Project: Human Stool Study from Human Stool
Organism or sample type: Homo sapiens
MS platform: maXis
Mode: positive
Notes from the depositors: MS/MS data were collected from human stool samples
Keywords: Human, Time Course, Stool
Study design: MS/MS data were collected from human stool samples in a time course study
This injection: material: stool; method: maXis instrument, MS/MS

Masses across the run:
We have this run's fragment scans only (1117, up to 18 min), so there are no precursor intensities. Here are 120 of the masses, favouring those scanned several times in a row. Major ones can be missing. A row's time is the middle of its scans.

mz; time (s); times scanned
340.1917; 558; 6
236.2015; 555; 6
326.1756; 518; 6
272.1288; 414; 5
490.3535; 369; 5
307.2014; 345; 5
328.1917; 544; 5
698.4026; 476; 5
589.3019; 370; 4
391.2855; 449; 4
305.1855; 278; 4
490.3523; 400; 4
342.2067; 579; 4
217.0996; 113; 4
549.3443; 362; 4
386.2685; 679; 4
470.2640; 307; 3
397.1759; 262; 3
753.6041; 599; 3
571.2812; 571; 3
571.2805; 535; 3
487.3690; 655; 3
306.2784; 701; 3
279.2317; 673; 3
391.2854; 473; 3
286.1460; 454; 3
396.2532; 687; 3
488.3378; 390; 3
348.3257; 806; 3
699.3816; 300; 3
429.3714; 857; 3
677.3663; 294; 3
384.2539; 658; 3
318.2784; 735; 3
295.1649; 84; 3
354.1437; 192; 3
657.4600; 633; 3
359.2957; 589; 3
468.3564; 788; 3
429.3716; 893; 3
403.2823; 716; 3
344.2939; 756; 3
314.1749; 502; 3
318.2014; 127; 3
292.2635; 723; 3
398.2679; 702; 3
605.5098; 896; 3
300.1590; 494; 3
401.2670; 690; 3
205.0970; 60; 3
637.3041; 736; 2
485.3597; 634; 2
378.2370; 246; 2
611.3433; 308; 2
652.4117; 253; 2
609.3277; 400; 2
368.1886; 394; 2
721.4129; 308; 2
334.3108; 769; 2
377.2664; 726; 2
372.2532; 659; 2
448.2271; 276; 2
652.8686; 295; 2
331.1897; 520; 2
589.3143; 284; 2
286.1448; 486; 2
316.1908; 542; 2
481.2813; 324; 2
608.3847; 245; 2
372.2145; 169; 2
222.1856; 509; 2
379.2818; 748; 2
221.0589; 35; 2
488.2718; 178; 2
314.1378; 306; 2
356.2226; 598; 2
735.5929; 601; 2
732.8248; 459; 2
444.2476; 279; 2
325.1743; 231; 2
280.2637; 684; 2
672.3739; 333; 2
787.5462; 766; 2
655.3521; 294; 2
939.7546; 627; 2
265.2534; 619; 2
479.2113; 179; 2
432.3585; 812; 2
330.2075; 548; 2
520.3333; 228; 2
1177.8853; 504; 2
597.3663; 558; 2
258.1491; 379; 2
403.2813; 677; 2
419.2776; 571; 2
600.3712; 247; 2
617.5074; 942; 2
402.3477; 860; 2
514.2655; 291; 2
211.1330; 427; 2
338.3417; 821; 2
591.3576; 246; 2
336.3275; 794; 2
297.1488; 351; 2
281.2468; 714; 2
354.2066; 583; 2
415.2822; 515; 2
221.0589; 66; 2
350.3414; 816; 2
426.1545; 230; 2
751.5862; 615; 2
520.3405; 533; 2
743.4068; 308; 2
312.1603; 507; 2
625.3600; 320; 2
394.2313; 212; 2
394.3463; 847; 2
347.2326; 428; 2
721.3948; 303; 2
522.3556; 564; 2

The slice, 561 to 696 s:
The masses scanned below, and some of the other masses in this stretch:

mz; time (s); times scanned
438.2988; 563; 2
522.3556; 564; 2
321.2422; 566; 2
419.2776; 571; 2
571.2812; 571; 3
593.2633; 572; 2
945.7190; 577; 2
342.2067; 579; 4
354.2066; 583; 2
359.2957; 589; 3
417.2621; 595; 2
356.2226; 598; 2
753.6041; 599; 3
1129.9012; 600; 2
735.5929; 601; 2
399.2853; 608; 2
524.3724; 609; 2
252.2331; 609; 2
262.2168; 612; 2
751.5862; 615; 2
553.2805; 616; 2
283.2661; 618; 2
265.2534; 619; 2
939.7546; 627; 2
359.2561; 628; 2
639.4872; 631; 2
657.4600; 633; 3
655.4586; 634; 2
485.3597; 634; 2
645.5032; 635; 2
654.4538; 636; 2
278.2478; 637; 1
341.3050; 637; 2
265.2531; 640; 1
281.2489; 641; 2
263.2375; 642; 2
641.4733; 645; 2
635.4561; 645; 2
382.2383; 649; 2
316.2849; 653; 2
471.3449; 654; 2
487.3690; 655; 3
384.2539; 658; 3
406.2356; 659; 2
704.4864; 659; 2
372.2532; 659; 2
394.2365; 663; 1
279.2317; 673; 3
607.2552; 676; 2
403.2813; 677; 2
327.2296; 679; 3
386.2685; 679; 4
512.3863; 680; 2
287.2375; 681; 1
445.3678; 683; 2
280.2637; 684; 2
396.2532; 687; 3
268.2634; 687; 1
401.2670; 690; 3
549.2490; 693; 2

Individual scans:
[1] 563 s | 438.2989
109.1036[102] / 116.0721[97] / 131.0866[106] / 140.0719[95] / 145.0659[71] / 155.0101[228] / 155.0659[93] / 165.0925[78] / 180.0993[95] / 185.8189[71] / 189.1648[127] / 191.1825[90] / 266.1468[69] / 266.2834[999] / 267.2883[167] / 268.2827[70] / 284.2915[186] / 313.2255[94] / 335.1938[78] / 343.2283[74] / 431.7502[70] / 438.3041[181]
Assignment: Best ion formula, uncertain: C21H45NO6P+.
Annotated peaks: 116.0721 = C5H10NO2+; 131.0866 = C10H11+; 140.0719 = C7H10NO2+; 145.0659 = C10H9O+; 155.0101 = C3H8O5P+; 165.0925 = C10H13O2+; 189.1648 = C14H21+; 266.2834 = C18H36N+; 438.3041 = precursor

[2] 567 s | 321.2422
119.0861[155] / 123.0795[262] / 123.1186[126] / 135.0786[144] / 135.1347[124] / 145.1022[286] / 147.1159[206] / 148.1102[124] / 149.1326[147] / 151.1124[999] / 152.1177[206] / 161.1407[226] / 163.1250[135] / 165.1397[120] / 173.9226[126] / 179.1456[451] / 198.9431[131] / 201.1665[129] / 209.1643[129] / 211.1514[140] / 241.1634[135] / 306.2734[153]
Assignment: Likely formula C20H32O3 ([M+H]+, ion C20H33O3+). Some main peaks are unassigned, so the spectrum may be mixed.

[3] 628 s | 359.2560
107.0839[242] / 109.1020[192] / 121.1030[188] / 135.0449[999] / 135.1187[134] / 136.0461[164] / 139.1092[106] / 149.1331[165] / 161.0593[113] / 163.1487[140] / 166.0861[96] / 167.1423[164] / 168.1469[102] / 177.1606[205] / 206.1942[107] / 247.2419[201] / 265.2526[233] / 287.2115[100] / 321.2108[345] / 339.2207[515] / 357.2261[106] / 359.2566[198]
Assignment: Best ion formula, uncertain: C21H36NaO3+. This ion alone may not settle the call.
Annotated peaks: 109.1020 = C8H13+; 135.0449 = C8H7O2+; 139.1092 = C7H16NaO+; 149.1331 = C11H17+; 163.1487 = C12H19+; 359.2566 = precursor

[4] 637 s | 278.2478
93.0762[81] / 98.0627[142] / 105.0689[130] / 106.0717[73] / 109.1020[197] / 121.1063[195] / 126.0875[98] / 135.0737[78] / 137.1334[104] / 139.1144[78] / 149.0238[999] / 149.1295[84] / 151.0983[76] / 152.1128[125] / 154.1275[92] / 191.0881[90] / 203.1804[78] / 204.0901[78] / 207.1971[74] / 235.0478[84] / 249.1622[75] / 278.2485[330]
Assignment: Best ion formula, uncertain: C18H32NO+. Some main peaks are unassigned, so the spectrum may be mixed.

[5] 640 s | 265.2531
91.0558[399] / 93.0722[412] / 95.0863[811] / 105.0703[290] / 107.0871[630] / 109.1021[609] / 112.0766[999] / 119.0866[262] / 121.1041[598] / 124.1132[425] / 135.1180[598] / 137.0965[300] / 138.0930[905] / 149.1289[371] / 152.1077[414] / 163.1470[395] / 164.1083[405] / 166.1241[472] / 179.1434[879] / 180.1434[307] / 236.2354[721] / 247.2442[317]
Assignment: Composition C18H33O+; not identified further.

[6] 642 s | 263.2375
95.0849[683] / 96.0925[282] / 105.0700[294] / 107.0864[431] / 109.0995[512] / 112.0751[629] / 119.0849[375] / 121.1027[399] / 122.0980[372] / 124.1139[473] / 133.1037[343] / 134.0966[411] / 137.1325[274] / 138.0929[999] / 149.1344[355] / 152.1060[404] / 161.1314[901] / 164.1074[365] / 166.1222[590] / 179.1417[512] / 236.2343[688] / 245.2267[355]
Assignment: Composition C18H31O+; not identified further. Some main peaks are unassigned, so the spectrum may be mixed.

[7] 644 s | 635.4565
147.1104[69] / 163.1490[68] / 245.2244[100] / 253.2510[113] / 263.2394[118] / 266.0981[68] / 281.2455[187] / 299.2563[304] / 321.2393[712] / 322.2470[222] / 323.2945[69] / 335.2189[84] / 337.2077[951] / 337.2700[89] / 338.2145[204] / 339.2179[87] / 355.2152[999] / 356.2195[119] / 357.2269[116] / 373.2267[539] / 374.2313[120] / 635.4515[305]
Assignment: Low-mass fragments fit 163.1490 C12H19+.

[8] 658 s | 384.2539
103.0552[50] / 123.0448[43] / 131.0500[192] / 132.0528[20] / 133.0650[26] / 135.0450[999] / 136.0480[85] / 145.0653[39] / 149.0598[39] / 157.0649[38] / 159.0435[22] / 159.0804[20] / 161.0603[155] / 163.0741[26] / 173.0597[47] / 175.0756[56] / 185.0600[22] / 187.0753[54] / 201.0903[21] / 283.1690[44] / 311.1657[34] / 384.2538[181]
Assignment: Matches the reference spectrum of guineensine. Formula C24H33NO3, ion [M+H]+, structure CC(C)CNC(=O)C=CC=CCCCCCCC=Cc1ccc2c(c1)OCO2. Branching and double-bond position are not determined by this spectrum.
Annotated peaks: 103.0552 = C8H7+; 123.0448 = C7H7O2+; 131.0500 = C9H7O+; 133.0650 = C9H9O+; 135.0450 = C8H7O2+; 145.0653 = C10H9O+; 149.0598 = C9H9O2+; 157.0649 = C11H9O+; 159.0435 = C10H7O2+; 159.0804 = C11H11O+; 161.0603 = C10H9O2+; 173.0597 = C11H9O2+; 175.0756 = C11H11O2+; 185.0600 = C12H9O2+; 187.0753 = C12H11O2+; 201.0903 = C13H13O2+; 283.1690 = C19H23O2+; 384.2538 = precursor

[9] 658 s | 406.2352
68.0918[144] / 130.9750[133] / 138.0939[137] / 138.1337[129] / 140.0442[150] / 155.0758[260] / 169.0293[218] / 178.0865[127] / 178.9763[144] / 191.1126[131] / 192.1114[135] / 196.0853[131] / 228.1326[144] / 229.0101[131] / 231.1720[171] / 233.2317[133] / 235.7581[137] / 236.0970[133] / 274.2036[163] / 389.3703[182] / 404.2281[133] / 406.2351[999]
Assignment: Comes out with scan 8, and the two masses fit one molecule, C24H33NO3, as [M+H]+ there and [M+Na]+ here. So this ion is probably C24H33NNaO3+.

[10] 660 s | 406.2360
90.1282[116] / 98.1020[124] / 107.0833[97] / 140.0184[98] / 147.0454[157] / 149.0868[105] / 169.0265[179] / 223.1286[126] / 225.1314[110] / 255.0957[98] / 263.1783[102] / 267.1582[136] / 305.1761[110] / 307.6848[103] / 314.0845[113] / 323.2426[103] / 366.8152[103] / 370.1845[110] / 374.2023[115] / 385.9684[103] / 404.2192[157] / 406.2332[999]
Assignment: Appears at about the same time as scan 8, and together they fit one molecule, C24H33NO3, as [M+H]+ there and [M+Na]+ here. That would make the ion C24H33NNaO3+.

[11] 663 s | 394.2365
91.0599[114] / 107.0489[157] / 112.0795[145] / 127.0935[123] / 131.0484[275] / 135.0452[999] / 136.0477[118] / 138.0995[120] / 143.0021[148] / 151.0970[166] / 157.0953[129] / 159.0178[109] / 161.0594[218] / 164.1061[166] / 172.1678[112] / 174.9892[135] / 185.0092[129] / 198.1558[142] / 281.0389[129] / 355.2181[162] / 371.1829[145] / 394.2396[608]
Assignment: Best ion formula, uncertain: C23H33NNaO3+. This ion alone may not settle the call.

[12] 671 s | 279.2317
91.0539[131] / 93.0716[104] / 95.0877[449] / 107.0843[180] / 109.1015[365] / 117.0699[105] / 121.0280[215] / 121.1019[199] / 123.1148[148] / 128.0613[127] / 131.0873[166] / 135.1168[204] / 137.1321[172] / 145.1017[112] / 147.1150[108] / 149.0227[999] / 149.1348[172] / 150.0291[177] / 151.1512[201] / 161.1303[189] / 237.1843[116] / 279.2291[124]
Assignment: Composition C18H31O2+; not identified further. Some main peaks are unassigned, so the spectrum may be mixed.

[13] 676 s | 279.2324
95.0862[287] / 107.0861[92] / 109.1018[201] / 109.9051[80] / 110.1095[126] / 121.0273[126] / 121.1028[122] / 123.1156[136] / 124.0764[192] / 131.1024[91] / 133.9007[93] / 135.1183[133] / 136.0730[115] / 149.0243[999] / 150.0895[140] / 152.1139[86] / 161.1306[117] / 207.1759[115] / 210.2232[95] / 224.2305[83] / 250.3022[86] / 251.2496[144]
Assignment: Best ion formula, uncertain: C18H31O2+.

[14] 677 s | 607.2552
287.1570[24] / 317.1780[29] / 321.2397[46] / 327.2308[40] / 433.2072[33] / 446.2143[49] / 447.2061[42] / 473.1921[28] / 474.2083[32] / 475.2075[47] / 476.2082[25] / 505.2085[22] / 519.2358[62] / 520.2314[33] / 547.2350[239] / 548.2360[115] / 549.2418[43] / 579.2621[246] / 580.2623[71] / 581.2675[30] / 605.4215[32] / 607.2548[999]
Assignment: Best ion formula, uncertain: C35H35N4O6+.
Annotated peaks: 287.1570 = C20H19N2+; 446.2143 = C31H28NO2+; 474.2083 = C32H28NO3+; 475.2075 = C34H25N3+•; 476.2082 = C28H30NO6+; 505.2085 = C27H29N4O6+; 547.2350 = C33H31N4O4+ (C2H4O2 lost); 579.2621 = C34H35N4O5+ (CO lost); 607.2548 = precursor

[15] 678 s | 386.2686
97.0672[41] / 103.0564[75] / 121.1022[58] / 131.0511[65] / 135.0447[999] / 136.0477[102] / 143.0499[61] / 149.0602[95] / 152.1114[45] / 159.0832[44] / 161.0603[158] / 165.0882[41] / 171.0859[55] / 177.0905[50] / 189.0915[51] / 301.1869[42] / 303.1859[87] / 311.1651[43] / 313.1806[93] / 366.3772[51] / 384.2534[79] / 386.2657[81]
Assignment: Best ion formula, uncertain: C24H36NO3+. Likely class: Benzodioxoles.
Annotated peaks: 121.1022 = C9H13+; 135.0447 = C8H7O2+; 143.0499 = C10H7O+; 149.0602 = C9H9O2+; 161.0603 = C10H9O2+; 177.0905 = C11H13O2+; 189.0915 = C12H13O2+; 313.1806 = C20H25O3+ (C4H11N lost); 386.2657 = precursor

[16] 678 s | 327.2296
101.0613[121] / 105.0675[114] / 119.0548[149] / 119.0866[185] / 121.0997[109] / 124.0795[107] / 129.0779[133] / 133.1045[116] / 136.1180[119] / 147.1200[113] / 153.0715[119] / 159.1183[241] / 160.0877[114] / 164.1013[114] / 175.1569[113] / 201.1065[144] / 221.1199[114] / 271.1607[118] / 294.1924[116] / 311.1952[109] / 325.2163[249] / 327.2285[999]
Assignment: Best ion formula, uncertain: C20H32NaO2+. Some main peaks are unassigned, so the spectrum may be mixed.

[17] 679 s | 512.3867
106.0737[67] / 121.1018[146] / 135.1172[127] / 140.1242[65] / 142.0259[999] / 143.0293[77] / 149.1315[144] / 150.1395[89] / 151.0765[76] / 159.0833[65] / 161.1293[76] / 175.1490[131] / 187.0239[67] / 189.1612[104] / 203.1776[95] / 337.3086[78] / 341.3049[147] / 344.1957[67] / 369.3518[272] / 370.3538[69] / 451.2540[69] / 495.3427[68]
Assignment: Best ion formula, uncertain: C29H55NO4P+.
Annotated peaks: 121.1018 = C9H13+; 135.1172 = C10H15+; 175.1490 = C13H19+; 369.3518 = C27H45+

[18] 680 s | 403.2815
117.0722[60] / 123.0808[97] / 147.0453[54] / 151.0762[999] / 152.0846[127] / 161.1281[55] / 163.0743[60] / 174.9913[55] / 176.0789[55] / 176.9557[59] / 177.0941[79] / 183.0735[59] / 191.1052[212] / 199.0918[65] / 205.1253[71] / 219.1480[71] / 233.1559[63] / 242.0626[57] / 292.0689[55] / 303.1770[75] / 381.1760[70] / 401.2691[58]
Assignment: Best ion formula, uncertain: C25H39O4+. This scan alone may not settle the call.
Annotated peaks: 123.0808 = C8H11O+; 147.0453 = C9H7O2+; 151.0762 = C9H11O2+; 152.0846 = C9H12O2+•; 233.1559 = C15H21O2+

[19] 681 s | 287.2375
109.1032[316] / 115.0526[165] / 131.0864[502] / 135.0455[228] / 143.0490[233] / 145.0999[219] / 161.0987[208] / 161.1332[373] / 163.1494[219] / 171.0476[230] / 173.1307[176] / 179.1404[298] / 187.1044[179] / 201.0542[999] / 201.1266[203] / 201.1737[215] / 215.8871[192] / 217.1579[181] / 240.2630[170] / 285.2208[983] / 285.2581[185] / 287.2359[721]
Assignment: Best ion formula, uncertain: C20H31O+. Some main peaks are unassigned, so the spectrum may be mixed.

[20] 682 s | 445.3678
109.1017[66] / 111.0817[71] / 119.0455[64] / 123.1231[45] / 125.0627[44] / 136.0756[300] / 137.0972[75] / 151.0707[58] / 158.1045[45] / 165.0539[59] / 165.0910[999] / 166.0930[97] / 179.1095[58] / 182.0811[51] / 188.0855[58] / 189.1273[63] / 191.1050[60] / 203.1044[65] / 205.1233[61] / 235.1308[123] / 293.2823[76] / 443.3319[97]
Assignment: Best ion formula, uncertain: C29H49O3+. Likely class: Prenol lipids.
Annotated peaks: 109.1017 = C8H13+; 111.0817 = C7H11O+; 137.0972 = C9H13O+; 165.0539 = C9H9O3+; 165.0910 = C10H13O2+; 189.1273 = C13H17O+; 205.1233 = C13H17O2+; 293.2823 = C20H37O+

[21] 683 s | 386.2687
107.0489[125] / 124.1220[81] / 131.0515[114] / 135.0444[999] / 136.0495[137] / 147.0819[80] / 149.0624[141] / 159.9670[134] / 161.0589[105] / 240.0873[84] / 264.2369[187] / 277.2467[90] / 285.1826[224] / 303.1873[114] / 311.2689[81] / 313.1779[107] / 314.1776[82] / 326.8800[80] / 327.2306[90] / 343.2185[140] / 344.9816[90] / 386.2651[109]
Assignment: Best ion formula, uncertain: C24H36NO3+.

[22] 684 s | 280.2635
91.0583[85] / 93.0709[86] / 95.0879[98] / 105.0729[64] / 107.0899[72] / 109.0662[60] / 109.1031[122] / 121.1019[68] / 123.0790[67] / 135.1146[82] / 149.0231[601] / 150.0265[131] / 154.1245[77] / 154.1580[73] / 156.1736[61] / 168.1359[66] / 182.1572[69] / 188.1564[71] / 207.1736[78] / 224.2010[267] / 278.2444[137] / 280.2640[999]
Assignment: Best ion formula, uncertain: C18H34NO+.

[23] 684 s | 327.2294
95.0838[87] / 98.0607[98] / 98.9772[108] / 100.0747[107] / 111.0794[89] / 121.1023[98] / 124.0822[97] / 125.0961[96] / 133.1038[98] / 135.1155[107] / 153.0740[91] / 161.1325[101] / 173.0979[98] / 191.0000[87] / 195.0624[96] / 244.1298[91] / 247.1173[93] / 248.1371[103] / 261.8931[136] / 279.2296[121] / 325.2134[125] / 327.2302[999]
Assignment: Best ion formula, uncertain: C20H32NaO2+.

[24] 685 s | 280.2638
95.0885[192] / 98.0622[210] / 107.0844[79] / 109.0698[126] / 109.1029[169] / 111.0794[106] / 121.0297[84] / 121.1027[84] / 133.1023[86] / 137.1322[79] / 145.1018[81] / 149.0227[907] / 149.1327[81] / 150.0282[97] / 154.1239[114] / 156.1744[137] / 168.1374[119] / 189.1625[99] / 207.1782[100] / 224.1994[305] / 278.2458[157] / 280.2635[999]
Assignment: Composition C18H34NO+; not identified further.

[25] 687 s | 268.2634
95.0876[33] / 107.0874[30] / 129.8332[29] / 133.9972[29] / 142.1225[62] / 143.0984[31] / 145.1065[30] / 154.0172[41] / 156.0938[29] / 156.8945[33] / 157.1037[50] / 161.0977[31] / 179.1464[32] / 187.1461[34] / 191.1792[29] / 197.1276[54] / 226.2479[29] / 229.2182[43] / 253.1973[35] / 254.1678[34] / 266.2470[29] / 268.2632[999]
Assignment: Best ion formula, uncertain: C17H34NO+.

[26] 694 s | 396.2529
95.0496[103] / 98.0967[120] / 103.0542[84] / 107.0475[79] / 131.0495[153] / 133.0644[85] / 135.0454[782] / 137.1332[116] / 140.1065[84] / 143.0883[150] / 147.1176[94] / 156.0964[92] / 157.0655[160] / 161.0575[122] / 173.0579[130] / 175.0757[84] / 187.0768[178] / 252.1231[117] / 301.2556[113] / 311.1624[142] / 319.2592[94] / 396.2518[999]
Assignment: [M+H]+ of C25H33NO3; a weak lead is Piperchabamide c, O=C(C=CC=CCCCCCCC=Cc1ccc2c(c1)OCO2)N1CCCCC1 or something close to it. Likely class: Benzodioxoles.
Annotated peaks: 95.0496 = C6H7O+; 98.0967 = C6H12N+; 103.0542 = C8H7+; 131.0495 = C9H7O+; 133.0644 = C9H9O+; 135.0454 = C8H7O2+; 137.1332 = C10H17+; 140.1065 = C8H14NO+; 147.1176 = C11H15+; 157.0655 = C11H9O+; 175.0757 = C11H11O2+; 187.0768 = C12H11O2+; 396.2518 = precursor

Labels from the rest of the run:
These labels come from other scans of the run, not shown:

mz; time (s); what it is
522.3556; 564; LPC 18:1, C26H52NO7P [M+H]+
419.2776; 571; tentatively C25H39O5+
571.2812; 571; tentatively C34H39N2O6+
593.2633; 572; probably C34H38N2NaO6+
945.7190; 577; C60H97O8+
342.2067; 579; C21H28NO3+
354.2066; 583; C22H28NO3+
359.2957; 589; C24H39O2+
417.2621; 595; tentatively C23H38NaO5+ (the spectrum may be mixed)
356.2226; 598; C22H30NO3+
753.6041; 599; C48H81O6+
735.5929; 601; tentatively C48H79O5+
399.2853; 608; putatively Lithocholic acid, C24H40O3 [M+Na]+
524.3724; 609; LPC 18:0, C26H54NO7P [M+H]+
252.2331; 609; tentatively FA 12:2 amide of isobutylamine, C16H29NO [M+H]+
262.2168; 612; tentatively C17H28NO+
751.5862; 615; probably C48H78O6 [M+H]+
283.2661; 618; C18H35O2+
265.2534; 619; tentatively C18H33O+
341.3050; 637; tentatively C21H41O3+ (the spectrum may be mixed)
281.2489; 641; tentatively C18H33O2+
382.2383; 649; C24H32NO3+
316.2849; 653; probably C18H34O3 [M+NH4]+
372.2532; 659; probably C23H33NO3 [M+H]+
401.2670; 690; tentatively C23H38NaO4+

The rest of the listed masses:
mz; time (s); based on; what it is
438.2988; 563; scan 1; tentatively C21H45NO6P+
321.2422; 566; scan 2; probably C20H32O3 [M+H]+ (the spectrum may be mixed)
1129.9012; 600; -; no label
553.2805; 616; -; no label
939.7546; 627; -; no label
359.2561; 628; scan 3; tentatively C21H36NaO3+
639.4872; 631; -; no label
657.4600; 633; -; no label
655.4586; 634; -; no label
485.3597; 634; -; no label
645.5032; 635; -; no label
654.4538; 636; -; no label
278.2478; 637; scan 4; tentatively C18H32NO+ (the spectrum may be mixed)
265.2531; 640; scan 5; probably C18H33O+
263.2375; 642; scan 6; probably C18H31O+ (the spectrum may be mixed)
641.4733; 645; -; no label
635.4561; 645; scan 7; no label
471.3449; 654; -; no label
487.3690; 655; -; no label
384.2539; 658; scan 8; putatively guineensine or an isomer, C24H33NO3 [M+H]+
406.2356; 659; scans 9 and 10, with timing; probably [M+Na]+ of the molecule that gives 384.2539 (putatively guineensine or an isomer)
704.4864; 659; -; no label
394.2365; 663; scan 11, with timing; probably [M+Na]+ of the molecule that gives 372.2532 (C23H33NO3)
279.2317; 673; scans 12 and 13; probably C18H31O2+ (the spectrum may be mixed)
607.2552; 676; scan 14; tentatively C35H35N4O6+
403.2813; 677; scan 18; tentatively C25H39O4+
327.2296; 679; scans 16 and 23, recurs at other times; tentatively C20H32NaO2+ (the spectrum may be mixed) (perhaps background, or a peak's tail)
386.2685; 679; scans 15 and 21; tentatively C24H36NO3+
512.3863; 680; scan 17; tentatively C29H55NO4P+
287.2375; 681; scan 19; tentatively C20H31O+ (the spectrum may be mixed)
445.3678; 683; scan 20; tentatively C29H49O3+
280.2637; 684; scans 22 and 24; tentatively C18H34NO+
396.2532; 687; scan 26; tentatively Piperchabamide c or an isomer, C25H33NO3 [M+H]+
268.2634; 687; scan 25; tentatively C17H34NO+
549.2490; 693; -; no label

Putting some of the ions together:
- At 658 s, 2 masses probably come from one molecule, putatively guineensine or an isomer (C24H33NO3): 384.2539 [M+H]+ and 406.2356 [M+Na]+.
- At 659 s, 2 masses probably come from one molecule, C23H33NO3: 372.2532 [M+H]+ and 394.2365 [M+Na]+.